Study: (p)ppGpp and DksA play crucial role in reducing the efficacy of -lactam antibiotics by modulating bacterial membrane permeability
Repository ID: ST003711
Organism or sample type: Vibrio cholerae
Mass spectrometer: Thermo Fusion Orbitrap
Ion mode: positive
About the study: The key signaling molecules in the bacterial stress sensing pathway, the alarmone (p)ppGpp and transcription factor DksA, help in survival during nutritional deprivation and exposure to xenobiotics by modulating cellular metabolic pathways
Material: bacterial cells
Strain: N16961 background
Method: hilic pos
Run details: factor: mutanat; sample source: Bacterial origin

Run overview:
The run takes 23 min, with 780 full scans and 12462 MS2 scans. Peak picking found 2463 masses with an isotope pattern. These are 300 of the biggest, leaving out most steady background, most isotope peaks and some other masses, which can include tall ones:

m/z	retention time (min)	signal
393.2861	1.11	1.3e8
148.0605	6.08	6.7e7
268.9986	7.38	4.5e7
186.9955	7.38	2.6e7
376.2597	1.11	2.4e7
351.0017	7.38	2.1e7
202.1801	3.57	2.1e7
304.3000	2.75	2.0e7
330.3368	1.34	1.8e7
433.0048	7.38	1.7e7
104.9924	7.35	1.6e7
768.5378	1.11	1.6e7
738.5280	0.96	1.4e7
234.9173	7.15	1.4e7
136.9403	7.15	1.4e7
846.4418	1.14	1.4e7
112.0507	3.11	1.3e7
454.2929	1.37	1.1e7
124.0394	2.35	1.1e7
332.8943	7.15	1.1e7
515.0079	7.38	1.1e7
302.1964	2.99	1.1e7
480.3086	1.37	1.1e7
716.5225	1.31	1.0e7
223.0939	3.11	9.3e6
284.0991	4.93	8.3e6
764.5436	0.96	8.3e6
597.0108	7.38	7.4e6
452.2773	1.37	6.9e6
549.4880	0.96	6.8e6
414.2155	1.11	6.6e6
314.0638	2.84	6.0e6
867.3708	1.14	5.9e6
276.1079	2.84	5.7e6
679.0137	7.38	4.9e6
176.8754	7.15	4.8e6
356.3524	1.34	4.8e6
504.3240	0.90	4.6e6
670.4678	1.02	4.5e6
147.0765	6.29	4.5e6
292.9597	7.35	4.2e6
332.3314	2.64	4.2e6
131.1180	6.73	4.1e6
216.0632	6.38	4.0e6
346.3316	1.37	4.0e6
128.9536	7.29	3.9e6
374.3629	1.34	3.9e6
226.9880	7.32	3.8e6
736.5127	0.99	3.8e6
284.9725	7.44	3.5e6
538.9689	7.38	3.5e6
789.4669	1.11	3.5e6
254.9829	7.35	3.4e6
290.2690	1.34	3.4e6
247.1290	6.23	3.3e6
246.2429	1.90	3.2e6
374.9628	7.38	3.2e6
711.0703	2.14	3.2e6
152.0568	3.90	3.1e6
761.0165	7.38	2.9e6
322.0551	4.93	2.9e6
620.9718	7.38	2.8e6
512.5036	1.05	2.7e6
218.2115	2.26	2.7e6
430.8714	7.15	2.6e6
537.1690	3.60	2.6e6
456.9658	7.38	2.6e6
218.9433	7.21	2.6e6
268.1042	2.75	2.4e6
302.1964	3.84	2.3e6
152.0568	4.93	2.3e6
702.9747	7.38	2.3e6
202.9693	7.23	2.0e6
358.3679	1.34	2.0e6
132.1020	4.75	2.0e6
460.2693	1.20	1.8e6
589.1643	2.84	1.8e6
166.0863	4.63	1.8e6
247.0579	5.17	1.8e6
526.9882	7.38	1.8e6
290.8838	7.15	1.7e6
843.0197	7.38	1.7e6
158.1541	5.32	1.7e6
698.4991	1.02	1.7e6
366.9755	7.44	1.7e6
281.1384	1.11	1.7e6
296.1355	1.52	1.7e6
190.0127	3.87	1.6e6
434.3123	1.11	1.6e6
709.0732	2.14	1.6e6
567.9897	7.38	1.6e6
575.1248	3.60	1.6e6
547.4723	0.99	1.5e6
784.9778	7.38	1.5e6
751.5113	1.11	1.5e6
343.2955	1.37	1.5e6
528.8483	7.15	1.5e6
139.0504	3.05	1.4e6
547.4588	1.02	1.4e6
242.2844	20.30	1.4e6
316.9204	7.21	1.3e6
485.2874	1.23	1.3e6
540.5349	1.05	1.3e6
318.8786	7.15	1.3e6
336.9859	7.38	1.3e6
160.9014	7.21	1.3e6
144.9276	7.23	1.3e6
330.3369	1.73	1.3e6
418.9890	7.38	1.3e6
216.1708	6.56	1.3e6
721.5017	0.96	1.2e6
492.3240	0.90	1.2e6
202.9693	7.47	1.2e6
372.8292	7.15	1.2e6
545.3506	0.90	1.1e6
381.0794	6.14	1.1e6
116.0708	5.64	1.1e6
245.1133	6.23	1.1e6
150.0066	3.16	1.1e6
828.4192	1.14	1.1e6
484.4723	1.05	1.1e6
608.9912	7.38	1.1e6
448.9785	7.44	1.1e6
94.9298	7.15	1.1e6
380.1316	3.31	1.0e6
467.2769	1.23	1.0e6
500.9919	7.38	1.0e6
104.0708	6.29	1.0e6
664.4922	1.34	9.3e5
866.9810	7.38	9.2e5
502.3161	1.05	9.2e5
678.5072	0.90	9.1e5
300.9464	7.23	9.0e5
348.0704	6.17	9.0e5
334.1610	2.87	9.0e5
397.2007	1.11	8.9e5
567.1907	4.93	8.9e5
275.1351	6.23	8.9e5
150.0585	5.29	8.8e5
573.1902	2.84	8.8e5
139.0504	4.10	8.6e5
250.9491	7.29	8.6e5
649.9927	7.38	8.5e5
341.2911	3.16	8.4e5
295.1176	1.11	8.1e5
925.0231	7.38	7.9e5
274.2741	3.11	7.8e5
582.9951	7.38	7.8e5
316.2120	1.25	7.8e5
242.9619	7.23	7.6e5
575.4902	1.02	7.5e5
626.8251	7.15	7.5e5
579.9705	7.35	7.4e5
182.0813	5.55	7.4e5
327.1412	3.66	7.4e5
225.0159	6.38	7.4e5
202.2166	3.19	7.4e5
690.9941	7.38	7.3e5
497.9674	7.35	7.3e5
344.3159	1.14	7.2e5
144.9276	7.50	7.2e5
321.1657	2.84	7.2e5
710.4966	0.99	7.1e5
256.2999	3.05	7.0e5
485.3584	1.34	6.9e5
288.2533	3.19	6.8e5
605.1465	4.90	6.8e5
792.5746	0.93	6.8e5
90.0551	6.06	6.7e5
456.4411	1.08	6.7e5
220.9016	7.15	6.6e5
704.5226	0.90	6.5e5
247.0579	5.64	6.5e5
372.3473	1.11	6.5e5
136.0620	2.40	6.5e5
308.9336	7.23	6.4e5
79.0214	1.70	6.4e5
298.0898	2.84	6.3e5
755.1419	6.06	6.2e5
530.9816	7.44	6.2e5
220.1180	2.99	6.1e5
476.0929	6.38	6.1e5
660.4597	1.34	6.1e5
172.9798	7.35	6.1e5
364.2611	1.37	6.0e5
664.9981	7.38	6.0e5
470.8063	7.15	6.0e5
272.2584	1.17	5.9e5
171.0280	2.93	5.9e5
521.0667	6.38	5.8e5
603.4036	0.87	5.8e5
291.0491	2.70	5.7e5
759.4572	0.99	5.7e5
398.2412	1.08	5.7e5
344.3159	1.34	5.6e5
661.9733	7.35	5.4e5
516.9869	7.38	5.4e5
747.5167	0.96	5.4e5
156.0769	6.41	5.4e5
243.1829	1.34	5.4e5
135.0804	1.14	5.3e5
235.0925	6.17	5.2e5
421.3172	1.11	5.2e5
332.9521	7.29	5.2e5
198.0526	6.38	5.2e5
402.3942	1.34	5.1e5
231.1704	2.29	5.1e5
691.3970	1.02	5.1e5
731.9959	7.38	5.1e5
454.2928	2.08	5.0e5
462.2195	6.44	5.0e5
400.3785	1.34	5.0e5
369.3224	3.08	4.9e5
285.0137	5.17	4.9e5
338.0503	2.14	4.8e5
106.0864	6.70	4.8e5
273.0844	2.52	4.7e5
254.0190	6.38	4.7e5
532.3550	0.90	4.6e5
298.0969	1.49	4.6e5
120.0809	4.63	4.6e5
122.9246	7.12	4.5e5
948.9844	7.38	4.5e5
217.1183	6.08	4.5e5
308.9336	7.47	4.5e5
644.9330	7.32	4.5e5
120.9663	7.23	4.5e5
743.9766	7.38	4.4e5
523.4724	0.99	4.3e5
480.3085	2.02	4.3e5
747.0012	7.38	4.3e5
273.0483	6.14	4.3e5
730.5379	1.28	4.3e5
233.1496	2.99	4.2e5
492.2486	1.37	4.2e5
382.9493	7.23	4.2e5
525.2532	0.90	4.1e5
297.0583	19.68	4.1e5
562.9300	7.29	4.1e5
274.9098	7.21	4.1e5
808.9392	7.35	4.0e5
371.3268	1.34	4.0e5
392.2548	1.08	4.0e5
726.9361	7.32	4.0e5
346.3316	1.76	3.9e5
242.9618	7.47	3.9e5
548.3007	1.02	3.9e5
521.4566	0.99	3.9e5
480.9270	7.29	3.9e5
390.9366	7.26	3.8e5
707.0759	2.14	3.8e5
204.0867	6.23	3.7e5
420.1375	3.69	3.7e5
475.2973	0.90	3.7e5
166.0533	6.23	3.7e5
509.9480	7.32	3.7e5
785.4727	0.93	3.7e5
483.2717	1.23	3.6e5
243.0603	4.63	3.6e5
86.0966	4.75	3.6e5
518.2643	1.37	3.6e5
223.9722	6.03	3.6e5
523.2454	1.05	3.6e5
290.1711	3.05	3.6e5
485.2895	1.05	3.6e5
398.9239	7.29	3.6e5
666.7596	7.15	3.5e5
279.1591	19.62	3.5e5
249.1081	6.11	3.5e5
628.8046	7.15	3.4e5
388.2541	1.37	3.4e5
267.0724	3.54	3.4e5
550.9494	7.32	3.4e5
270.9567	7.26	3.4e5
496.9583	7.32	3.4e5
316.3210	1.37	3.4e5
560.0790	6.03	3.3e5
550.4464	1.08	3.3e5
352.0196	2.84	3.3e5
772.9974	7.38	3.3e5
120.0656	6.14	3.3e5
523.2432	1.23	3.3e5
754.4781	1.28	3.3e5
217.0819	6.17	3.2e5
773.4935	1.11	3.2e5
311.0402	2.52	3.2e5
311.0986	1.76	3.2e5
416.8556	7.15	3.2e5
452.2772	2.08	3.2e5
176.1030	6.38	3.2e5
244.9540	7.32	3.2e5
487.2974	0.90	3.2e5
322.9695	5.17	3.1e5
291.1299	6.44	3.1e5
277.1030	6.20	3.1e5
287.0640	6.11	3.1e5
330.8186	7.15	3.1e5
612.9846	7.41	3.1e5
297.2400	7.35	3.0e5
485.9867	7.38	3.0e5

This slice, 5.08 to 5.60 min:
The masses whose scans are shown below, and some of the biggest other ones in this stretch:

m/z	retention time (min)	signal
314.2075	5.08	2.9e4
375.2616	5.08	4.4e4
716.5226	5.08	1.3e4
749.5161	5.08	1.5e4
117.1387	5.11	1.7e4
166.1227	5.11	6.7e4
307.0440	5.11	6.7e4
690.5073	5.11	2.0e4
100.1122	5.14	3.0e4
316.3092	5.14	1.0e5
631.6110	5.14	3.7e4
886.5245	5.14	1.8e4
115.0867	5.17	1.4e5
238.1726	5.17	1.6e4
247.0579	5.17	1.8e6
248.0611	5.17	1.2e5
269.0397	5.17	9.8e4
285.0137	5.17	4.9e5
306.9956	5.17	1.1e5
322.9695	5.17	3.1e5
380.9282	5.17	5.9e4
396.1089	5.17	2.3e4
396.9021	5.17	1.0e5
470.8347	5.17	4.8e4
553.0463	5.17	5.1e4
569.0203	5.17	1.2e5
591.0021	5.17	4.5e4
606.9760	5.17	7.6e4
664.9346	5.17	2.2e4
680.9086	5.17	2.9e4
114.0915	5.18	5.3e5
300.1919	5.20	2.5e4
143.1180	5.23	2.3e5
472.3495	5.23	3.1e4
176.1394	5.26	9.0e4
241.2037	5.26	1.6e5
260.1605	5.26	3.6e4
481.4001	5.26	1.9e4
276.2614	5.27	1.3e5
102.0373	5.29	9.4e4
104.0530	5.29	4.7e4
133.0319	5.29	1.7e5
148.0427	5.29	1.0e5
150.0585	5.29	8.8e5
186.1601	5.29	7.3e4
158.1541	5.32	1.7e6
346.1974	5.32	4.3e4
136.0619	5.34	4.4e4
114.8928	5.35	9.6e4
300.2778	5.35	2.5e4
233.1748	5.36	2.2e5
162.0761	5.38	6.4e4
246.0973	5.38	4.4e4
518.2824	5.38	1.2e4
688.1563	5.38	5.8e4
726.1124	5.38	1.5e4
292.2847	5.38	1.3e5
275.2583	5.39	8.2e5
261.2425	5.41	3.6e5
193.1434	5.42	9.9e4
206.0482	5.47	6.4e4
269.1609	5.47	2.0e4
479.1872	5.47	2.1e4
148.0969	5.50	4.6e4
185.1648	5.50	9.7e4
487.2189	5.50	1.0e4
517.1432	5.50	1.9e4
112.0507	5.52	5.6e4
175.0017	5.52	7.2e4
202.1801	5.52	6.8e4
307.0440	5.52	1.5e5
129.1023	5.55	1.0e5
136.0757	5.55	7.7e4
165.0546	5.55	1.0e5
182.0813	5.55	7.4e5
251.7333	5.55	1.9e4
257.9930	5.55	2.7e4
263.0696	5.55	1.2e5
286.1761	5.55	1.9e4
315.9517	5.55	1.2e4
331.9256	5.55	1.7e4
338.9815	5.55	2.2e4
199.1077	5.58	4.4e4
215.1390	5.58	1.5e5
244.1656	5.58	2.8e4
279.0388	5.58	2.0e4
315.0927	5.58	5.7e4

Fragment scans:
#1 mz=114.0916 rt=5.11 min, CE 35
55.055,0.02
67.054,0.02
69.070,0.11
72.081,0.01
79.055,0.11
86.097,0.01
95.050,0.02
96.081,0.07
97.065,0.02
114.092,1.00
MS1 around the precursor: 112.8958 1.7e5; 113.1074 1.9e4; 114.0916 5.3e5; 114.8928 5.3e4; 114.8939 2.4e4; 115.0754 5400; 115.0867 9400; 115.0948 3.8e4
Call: Composition C6H12NO+; not identified further.
Fragment ions:
  114.092 precursor
  97.065 C6H9O+
  96.081 C6H10N+
  86.097 C5H12N+
  79.055 C6H7+
  72.081 C4H10N+
  69.070 C5H9+
  67.054 C5H7+
  55.055 C4H7+

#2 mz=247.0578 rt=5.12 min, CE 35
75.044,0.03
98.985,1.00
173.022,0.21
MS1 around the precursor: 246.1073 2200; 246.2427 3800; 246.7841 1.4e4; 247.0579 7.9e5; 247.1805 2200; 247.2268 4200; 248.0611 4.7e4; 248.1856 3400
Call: [M+H]+ of C6H15O8P, probably glycero-3-phospho-(1'-glycerol), O=P(O)(OCC(O)CO)OCC(O)CO.
Fragment ions:
  173.022 C3H10O6P+
  98.985 H4O4P+
Structure candidates for C6H15O8P [M+H]+, most likely first:
  glycero-3-phospho-(1'-glycerol), O=P(O)(OCC(O)CO)OCC(O)CO, p=0.72
  O=P(O)(OCC(O)CO)OC(CO)CO, p=0.04
  something else, p=0.24

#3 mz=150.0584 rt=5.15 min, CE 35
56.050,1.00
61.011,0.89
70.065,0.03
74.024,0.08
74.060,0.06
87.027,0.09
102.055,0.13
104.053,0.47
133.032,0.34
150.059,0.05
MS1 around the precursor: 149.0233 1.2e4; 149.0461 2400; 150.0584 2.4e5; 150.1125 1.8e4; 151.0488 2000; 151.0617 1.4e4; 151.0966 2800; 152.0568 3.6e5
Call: [M+H]+ of Methionine (C5H11NO2S); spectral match. NC(CCSC)C(=O)O. (Organic acids and derivatives > Carboxylic acids and derivatives).
Fragment ions:
  150.059 precursor
  133.032 C5H9O2S+
  104.053 C4H10NS+
  102.055 C4H8NO2+
  87.027 C4H7S+
  74.060 C3H8NO+
  74.024 C2H4NO2+
  61.011 C2H5S+
  56.050 C3H6N+

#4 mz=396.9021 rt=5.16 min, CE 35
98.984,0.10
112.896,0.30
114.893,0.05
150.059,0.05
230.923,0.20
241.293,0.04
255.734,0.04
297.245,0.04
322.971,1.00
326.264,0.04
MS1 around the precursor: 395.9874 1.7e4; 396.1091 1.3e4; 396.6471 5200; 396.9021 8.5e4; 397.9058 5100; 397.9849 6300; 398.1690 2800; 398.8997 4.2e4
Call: Likely inorganic or metal-containing ion.

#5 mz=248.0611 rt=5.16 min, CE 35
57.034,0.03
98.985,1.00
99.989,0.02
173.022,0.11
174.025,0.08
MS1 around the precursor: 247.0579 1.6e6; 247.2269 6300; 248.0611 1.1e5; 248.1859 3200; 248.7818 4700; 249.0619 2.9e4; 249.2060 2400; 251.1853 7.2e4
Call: [M+H]+ of C6H15O8P; best candidate, uncertain: glycero-3-phospho-(1'-glycerol), O=P(O)(OCC(O)CO)OCC(O)CO. What was isolated is the M+1 isotope of that ion.

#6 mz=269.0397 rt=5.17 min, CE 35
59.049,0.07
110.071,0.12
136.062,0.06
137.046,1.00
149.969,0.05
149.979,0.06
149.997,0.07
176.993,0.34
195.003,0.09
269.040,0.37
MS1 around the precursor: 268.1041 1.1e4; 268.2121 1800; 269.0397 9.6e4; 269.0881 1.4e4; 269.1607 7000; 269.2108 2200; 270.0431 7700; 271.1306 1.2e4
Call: Comes out with scan 2, and together they fit one molecule, C6H15O8P, as [M+H]+ there and [M+Na]+ here. So this ion is probably C6H15NaO8P+.

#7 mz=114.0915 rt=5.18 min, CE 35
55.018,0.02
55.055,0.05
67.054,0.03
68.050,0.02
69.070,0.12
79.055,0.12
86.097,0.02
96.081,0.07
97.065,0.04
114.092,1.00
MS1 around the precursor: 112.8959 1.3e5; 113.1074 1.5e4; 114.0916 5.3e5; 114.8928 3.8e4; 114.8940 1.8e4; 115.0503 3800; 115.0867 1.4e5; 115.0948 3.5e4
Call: Composition C6H12NO+; not identified further.
Fragment ions:
  114.092 precursor
  97.065 C6H9O+
  96.081 C6H10N+
  86.097 C5H12N+
  79.055 C6H7+
  69.070 C5H9+
  68.050 C4H6N+
  67.054 C5H7+
  55.055 C4H7+
  55.018 C3H3O+

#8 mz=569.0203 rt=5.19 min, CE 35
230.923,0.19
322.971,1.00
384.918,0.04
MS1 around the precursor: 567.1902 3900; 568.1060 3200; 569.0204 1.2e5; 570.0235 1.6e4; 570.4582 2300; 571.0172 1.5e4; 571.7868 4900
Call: Likely inorganic or metal-containing ion.

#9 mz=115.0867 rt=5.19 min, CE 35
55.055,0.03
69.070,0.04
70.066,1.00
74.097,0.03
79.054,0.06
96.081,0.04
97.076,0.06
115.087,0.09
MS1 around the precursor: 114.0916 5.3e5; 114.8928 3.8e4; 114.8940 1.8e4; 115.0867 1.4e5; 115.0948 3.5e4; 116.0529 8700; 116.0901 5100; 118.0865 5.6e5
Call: C5H11N2O+; most likely C5H10N2O as [M+H]+. No structure assigned. Likely class: Carboxylic acids and derivatives.
Fragment ions:
  115.087 precursor
  97.076 C5H9N2+
  70.066 C4H8N+
Structure candidates, most likely first:
  3-aminopiperidin-2-one, NC1CCCNC1=O as [M+H]+, p=0.37
  prolinamide, NC(=O)C1CCCN1 as [M+H]+, p=0.06
  Ornithine, NCCCC(N)C(=O)O as [M+H-H2O]+, p=0.05
  something else, p=0.52

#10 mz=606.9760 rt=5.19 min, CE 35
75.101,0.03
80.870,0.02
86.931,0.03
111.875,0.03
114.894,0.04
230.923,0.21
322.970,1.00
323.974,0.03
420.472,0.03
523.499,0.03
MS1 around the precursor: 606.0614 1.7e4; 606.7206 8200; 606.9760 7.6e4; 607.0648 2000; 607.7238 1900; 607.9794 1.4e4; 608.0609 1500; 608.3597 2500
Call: Likely inorganic or metal-containing ion.

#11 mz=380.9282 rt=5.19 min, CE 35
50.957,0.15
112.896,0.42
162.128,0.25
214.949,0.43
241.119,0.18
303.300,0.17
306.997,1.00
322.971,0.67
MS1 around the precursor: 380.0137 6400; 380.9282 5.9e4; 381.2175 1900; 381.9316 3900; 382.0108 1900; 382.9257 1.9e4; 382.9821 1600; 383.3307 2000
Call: Likely inorganic or metal-containing ion.

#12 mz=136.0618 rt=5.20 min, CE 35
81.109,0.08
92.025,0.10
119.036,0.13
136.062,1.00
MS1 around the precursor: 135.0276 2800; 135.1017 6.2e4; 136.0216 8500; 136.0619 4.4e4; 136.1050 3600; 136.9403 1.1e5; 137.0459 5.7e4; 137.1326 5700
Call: Composition C5H6N5+; not identified further.
Fragment ions:
  136.062 precursor
  119.036 C5H3N4+
  92.025 C4H2N3+

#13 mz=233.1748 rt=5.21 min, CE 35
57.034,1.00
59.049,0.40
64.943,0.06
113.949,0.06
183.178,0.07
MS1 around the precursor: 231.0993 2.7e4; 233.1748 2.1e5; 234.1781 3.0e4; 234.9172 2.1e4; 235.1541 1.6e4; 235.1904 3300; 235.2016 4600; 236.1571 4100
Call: Composition C12H25O4+; not identified further.
Fragment ions:
  59.049 C3H7O+
  57.034 C3H5O+
Structure candidates, most likely first:
  3-[3-(3-prop-2-enoxypropoxy)propoxy]propan-1-ol, C=CCOCCCOCCCOCCCO as [M+H]+, p=0.08
  Tetrapropylene glycol, CC(O)COC(C)COC(C)COC(C)CO as [M+H-H2O]+, p=0.07
  CC=COC(C)COCC(C)OCC(C)O as [M+H]+ (in silico), p=0.04
  something else, p=0.81

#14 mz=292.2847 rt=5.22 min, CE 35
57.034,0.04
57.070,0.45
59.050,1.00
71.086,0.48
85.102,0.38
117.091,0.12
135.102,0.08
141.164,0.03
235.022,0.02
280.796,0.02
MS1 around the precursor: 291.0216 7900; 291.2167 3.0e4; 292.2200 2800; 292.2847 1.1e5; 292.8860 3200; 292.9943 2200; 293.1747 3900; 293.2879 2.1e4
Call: C16H38NO3+; most likely C16H34O3 as [M+NH4]+. No structure assigned.
Fragment ions:
  135.102 C6H15O3+
  117.091 C6H13O2+
  85.102 C6H13+
  71.086 C5H11+
  59.050 C3H7O+
  57.070 C4H9+

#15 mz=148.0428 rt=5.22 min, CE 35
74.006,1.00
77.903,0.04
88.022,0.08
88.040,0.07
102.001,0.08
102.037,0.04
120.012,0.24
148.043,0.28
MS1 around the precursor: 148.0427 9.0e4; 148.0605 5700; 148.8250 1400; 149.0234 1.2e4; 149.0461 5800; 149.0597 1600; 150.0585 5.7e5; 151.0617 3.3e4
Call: Composition C5H10NO2S+; not identified further. Likely class: Carboxylic acids and derivatives.
Fragment ions:
  148.043 precursor
  120.012 C3H6NO2S+
  102.001 C3H4NOS+
  88.040 C3H6NO2+
  88.022 C3H6NS+
  74.006 C2H4NS+

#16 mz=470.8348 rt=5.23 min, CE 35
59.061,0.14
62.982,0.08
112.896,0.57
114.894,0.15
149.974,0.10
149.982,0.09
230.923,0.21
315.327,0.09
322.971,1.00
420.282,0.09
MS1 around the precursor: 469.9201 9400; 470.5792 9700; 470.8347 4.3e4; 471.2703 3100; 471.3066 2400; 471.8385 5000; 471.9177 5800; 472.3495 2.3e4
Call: Likely inorganic or metal-containing ion.

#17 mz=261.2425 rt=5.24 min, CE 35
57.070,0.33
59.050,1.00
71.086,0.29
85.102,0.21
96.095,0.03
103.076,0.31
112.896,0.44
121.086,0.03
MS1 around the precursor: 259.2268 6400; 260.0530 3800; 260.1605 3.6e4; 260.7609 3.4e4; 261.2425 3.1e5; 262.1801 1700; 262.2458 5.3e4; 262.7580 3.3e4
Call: C15H33O3+; most likely C15H32O3 as [M+H]+. No structure assigned. Likely class: Organooxygen compounds.
Fragment ions:
  103.076 C5H11O2+
  85.102 C6H13+
  71.086 C5H11+
  59.050 C3H7O+
  57.070 C4H9+
Structure candidates for C15H32O3 [M+H]+, most likely first:
  1-[2-(2-methoxyethoxy)ethoxy]decane, CCCCCCCCCCOCCOCCOC, p=0.45
  something else, p=0.55

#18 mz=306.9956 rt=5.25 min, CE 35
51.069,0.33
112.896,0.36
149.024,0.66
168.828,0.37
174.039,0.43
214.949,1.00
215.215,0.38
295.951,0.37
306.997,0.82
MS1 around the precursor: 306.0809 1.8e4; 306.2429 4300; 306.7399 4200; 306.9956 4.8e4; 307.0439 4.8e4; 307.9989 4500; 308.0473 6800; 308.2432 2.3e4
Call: Likely inorganic or metal-containing ion. This scan alone may not settle the call. The spectrum may be mixed.

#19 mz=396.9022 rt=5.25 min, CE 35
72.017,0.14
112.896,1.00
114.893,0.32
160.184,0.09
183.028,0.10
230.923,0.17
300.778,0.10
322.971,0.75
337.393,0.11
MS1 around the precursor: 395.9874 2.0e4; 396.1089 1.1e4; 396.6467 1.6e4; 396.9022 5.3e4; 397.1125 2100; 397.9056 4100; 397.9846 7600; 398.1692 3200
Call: Likely inorganic or metal-containing ion.

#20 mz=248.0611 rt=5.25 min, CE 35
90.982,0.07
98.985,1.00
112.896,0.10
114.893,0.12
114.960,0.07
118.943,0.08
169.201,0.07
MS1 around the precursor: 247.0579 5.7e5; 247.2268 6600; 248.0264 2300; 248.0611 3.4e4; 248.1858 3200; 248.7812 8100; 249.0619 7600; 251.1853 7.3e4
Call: [M+H]+ of C6H15O8P; best candidate, uncertain: glycero-3-phospho-(1'-glycerol), O=P(O)(OCC(O)CO)OCC(O)CO. What was isolated is the M+1 isotope of that ion.

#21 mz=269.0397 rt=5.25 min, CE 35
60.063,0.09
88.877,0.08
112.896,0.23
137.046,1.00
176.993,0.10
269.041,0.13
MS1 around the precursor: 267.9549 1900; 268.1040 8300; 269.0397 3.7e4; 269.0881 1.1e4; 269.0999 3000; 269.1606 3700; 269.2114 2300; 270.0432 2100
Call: Elutes with scan 2, and the two masses fit one molecule, C6H15O8P, as [M+H]+ there and [M+Na]+ here. That would make the ion C6H15NaO8P+.

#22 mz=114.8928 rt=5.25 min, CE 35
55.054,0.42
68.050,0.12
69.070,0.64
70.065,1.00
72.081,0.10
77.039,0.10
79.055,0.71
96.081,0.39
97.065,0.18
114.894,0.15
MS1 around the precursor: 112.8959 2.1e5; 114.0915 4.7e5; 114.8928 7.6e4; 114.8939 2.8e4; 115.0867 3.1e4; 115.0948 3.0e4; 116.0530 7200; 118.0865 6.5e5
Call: No confident match or formula. The spectrum may be mixed.

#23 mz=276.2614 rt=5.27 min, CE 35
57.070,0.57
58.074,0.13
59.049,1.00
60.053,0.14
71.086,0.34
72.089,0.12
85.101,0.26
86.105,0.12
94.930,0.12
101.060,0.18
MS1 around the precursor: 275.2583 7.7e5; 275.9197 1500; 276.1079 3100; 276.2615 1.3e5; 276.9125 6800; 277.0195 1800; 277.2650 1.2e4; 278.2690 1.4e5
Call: C16H35O3+; most likely C16H34O3 as [M+H]+. No structure assigned. What was isolated is the M+1 isotope of that ion.

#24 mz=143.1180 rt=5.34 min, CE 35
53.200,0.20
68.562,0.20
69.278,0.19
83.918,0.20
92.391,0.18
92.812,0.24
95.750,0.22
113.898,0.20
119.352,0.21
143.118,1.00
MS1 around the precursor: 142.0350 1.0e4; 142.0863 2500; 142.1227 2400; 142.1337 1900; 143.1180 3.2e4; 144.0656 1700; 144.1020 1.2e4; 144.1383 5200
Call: Composition C7H15N2O+; not identified further. This scan alone may not settle the call. Some main peaks are unassigned, so the spectrum may be mixed.

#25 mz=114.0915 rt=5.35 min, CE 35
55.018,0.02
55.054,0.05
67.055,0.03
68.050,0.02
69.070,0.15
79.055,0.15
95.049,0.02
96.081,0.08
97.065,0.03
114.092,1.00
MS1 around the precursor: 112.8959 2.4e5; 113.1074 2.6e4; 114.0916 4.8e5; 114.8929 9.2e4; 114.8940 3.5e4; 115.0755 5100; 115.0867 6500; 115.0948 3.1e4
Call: Composition C6H12NO+; not identified further.
Fragment ions:
  114.092 precursor
  97.065 C6H9O+
  96.081 C6H10N+
  79.055 C6H7+
  69.070 C5H9+
  68.050 C4H6N+
  67.055 C5H7+
  55.054 C4H7+
  55.018 C3H3O+

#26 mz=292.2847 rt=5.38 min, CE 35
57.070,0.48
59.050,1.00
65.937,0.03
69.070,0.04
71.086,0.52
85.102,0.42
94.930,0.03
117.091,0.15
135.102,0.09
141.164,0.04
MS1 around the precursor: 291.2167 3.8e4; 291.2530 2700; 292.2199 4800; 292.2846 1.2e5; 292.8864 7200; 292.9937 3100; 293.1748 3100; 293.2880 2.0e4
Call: C16H38NO3+; most likely C16H34O3 as [M+NH4]+. No structure assigned.
Fragment ions:
  135.102 C6H15O3+
  117.091 C6H13O2+
  85.102 C6H13+
  71.086 C5H11+
  59.050 C3H7O+
  57.070 C4H9+

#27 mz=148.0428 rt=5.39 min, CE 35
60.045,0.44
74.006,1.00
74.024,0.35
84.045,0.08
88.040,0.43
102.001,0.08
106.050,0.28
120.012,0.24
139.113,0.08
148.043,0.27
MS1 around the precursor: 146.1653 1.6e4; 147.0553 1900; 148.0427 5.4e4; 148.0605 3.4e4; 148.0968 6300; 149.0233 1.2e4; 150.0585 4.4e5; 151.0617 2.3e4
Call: Best ion formula, uncertain: C5H10NO2S+.
Fragment ions:
  148.043 precursor
  120.012 C3H6NO2S+
  102.001 C3H4NOS+
  88.040 C3H6NO2+
  84.045 C4H6NO+
  74.024 C2H4NO2+
  74.006 C2H4NS+
  60.045 C2H6NO+

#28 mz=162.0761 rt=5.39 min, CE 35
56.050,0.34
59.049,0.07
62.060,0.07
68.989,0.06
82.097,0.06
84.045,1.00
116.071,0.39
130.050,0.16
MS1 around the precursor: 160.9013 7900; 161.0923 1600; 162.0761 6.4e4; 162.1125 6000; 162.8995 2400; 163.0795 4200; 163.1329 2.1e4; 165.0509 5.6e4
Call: [M+H]+ of C6H11NO4, probably Glutamic acid gamma methyl ester, COC(=O)CCC(N)C(=O)O. Likely class: Carboxylic acids and derivatives.
Fragment ions:
  130.050 C5H8NO3+
  116.071 C5H10NO2+
  84.045 C4H6NO+
  62.060 C2H8NO+
  59.049 C3H7O+
  56.050 C3H6N+
Structure candidates for C6H11NO4 [M+H]+, most likely first:
  Glutamic acid gamma methyl ester, COC(=O)CCC(N)C(=O)O, p=0.84
  something else, p=0.16

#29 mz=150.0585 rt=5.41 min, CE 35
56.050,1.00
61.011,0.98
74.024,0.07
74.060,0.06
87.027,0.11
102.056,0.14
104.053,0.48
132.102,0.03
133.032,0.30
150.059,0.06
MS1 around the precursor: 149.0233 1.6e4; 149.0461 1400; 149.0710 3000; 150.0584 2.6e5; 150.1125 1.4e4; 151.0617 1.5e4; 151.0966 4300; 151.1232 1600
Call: Putatively Methionine (C5H11NO2S, [M+H]+): CSCCC(N)C(=O)O. (Carboxylic acids and derivatives).
Fragment ions:
  150.059 precursor
  133.032 C5H9O2S+
  104.053 C4H10NS+
  102.056 C4H8NO2+
  87.027 C4H7S+
  74.060 C3H8NO+
  74.024 C2H4NO2+
  61.011 C2H5S+
  56.050 C3H6N+

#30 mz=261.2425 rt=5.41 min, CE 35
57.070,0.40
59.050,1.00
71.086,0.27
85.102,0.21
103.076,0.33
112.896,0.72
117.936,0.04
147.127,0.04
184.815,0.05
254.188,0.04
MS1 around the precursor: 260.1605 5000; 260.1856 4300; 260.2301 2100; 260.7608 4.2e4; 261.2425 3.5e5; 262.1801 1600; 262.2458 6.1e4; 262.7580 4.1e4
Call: C15H33O3+; most likely C15H32O3 as [M+H]+. No structure assigned. Likely class: Organooxygen compounds.
Fragment ions:
  103.076 C5H11O2+
  85.102 C6H13+
  71.086 C5H11+
  59.050 C3H7O+
  57.070 C4H9+
Structure candidates for C15H32O3 [M+H]+, most likely first:
  1-[2-(2-methoxyethoxy)ethoxy]decane, CCCCCCCCCCOCCOCCOC, p=0.45
  something else, p=0.55

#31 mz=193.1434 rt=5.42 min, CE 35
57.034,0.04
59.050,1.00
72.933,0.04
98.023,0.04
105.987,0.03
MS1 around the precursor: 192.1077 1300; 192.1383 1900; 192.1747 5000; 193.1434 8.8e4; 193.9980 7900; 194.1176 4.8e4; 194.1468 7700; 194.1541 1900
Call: Composition C9H21O4+; not identified further.
Fragment ions:
  59.050 C3H7O+

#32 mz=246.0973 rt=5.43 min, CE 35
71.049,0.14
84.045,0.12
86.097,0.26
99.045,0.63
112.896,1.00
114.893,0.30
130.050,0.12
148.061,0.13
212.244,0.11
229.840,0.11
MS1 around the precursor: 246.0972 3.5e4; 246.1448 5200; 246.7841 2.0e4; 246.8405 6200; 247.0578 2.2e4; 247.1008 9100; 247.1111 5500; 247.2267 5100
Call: Composition C10H16NO6+; not identified further. Some main peaks are unassigned, so the spectrum may be mixed.

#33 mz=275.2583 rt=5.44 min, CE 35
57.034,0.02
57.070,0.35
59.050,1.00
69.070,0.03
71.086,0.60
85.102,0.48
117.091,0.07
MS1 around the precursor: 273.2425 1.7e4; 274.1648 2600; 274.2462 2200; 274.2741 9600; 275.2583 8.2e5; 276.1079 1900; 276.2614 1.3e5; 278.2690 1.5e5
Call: C16H35O3+; most likely C16H34O3 as [M+H]+. No structure assigned.
Fragment ions:
  117.091 C6H13O2+
  85.102 C6H13+
  71.086 C5H11+
  59.050 C3H7O+
  57.070 C4H9+
Structure candidates for C16H34O3 [M+H]+, most likely first:
  1-(1-decoxypropan-2-yloxy)propan-2-ol, CCCCCCCCCCOCC(C)OCC(C)O, p=0.11
  CC(C)CCCC(C)CCOCC(C)OCC(C)O (in silico), p=0.08
  something else, p=0.81

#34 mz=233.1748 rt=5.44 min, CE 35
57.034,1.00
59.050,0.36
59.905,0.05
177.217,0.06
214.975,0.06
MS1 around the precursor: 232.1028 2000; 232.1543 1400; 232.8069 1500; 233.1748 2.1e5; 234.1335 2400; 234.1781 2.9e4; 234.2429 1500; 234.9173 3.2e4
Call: Composition C12H25O4+; not identified further.
Fragment ions:
  59.050 C3H7O+
  57.034 C3H5O+
Structure candidates, most likely first:
  CC=COC(C)COCC(C)OCC(C)O as [M+H]+ (in silico), p=0.06
  Tetrapropylene glycol, CC(O)COC(C)COC(C)COC(C)CO as [M+H-H2O]+, p=0.06
  3-[3-(3-prop-2-enoxypropoxy)propoxy]propan-1-ol, C=CCOCCCOCCCOCCCO as [M+H]+, p=0.05
  something else, p=0.83

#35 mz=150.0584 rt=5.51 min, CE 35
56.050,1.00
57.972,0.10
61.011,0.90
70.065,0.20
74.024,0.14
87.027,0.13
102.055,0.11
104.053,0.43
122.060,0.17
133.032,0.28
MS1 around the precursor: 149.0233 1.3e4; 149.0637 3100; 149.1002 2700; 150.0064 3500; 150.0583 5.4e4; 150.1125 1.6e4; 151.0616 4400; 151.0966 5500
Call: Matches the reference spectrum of Methionine. Formula C5H11NO2S, ion [M+H]+, structure CSCCC(N)C(=O)O. (Organic acids and derivatives / Carboxylic acids and derivatives).
Fragment ions:
  133.032 C5H9O2S+
  104.053 C4H10NS+
  102.055 C4H8NO2+
  87.027 C4H7S+
  74.024 C2H4NO2+
  61.011 C2H5S+
  56.050 C3H6N+

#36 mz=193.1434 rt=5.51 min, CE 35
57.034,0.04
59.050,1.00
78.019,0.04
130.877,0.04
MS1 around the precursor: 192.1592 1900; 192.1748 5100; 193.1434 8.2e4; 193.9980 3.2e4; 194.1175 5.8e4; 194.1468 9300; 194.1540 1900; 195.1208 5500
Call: Composition C9H21O4+; not identified further.
Fragment ions:
  59.050 C3H7O+
  57.034 C3H5O+

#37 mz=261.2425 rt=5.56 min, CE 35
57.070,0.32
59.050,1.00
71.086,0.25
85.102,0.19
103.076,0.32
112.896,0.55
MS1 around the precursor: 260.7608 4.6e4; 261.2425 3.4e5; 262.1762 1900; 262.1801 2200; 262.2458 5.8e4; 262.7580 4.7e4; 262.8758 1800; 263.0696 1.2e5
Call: C15H33O3+; most likely C15H32O3 as [M+H]+. No structure assigned. Likely class: Organooxygen compounds.
Fragment ions:
  103.076 C5H11O2+
  85.102 C6H13+
  71.086 C5H11+
  59.050 C3H7O+
  57.070 C4H9+
Structure candidates for C15H32O3 [M+H]+, most likely first:
  1-[2-(2-methoxyethoxy)ethoxy]decane, CCCCCCCCCCOCCOCCOC, p=0.45
  something else, p=0.55

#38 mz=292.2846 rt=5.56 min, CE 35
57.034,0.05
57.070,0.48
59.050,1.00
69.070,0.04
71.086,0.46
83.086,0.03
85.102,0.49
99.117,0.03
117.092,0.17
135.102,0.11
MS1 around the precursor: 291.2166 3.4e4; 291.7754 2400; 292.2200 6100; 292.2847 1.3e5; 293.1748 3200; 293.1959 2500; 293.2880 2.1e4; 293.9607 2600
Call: C16H38NO3+; most likely C16H34O3 as [M+NH4]+. No structure assigned.
Fragment ions:
  135.102 C6H15O3+
  117.092 C6H13O2+
  85.102 C6H13+
  71.086 C5H11+
  69.070 C5H9+
  59.050 C3H7O+
  57.070 C4H9+
  57.034 C3H5O+

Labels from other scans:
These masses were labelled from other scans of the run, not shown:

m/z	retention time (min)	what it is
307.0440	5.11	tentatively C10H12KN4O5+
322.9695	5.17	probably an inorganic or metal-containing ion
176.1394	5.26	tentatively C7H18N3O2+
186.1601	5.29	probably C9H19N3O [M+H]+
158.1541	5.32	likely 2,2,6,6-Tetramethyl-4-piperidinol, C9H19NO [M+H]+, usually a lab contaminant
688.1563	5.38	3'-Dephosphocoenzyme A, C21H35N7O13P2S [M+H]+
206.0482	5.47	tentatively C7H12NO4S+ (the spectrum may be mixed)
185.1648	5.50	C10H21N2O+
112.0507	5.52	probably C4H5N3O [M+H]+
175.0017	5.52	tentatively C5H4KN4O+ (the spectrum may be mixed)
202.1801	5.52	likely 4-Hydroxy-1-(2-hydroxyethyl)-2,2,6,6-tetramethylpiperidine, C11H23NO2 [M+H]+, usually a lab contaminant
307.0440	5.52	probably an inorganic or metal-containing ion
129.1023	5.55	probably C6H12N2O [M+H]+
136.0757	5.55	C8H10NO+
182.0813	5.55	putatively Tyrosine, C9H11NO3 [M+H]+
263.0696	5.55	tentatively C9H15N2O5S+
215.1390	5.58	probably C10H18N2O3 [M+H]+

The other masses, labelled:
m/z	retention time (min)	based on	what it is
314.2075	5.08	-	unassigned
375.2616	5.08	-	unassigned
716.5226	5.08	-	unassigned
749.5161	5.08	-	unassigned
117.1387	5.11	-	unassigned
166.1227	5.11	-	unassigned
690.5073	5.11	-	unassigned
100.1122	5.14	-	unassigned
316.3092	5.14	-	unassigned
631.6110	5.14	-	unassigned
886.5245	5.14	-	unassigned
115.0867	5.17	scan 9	probably C5H10N2O [M+H]+
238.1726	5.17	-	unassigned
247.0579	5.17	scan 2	likely glycero-3-phospho-(1'-glycerol), C6H15O8P [M+H]+
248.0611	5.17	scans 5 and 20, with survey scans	probably an isotope peak of 247.0579
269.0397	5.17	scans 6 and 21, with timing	probably [M+Na]+ of the molecule that gives 247.0579 (likely glycero-3-phospho-(1'-glycerol))
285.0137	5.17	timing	probably [M+K]+ of the molecule that gives 247.0579 (likely glycero-3-phospho-(1'-glycerol))
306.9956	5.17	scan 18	probably an inorganic or metal-containing ion
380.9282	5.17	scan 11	probably an inorganic or metal-containing ion
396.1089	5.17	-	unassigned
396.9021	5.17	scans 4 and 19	probably an inorganic or metal-containing ion
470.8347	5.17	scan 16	probably an inorganic or metal-containing ion
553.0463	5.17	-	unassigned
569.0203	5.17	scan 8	probably an inorganic or metal-containing ion
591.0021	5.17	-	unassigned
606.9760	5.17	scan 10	probably an inorganic or metal-containing ion
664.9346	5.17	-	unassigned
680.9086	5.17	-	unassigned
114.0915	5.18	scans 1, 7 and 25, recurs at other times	C6H12NO+ (perhaps background, or a peak's tail)
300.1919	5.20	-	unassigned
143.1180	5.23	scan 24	probably C7H15N2O+ (the spectrum may be mixed)
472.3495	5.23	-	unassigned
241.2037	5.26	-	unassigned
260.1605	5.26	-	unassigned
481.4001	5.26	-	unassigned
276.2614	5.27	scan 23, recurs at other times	perhaps an isotope peak of C16H35O3+ (perhaps background, or a peak's tail)
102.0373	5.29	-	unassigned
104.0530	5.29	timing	probably an in-source fragment of the molecule that gives 150.0585 (putatively Methionine)
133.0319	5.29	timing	probably [M+H-NH3]+ of the molecule that gives 150.0585 (putatively Methionine)
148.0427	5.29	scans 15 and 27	C5H10NO2S+
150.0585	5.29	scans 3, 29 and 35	putatively Methionine, C5H11NO2S [M+H]+
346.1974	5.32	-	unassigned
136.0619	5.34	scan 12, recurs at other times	C5H6N5+ (perhaps background, or a peak's tail)
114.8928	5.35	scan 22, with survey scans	probably an isotope peak of 112.8959
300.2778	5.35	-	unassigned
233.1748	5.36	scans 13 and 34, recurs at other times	C12H25O4+ (perhaps background, or a peak's tail)
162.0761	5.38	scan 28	likely Glutamic acid gamma methyl ester, C6H11NO4 [M+H]+
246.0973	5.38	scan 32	probably C10H16NO6+ (the spectrum may be mixed)
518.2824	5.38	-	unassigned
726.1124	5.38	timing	probably [M+K]+ of the molecule that gives 688.1563 (3'-Dephosphocoenzyme A)
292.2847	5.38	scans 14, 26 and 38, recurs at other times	probably C16H34O3 [M+NH4]+ (perhaps background, or a peak's tail)
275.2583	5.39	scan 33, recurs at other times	probably C16H34O3 [M+H]+ (perhaps background, or a peak's tail)
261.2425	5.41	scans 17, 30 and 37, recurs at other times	probably C15H32O3 [M+H]+ (perhaps background, or a peak's tail)
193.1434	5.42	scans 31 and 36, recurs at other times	C9H21O4+ (perhaps background, or a peak's tail)
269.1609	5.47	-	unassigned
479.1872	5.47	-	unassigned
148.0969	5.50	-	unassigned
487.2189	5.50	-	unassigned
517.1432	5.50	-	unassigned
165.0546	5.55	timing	probably [M+H-NH3]+ of the molecule that gives 182.0813 (putatively Tyrosine)
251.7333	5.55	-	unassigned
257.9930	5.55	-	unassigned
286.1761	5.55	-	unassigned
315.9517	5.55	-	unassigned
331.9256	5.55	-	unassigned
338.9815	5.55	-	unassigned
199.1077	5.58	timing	probably [M+NH4]+ of the molecule that gives 182.0813 (putatively Tyrosine)
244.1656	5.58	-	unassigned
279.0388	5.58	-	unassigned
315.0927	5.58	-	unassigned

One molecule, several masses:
- At 5.17 min, 3 masses probably come from one molecule, likely glycero-3-phospho-(1'-glycerol) (C6H15O8P): 247.0579 [M+H]+, 269.0397 [M+Na]+ and 285.0137 [M+K]+.
- At 5.29 min, 3 masses probably come from one molecule, putatively Methionine (C5H11NO2S): 150.0585 [M+H]+, 133.0319 [M+H-NH3]+ and 104.0530 fragment.
- At 5.38 min, 2 masses probably come from one molecule, 3'-Dephosphocoenzyme A (C21H35N7O13P2S): 688.1563 [M+H]+ and 726.1124 [M+K]+.
- At 5.55 min, 3 masses probably come from one molecule, putatively Tyrosine (C9H11NO3): 182.0813 [M+H]+, 199.1077 [M+NH4]+ and 165.0546 [M+H-NH3]+.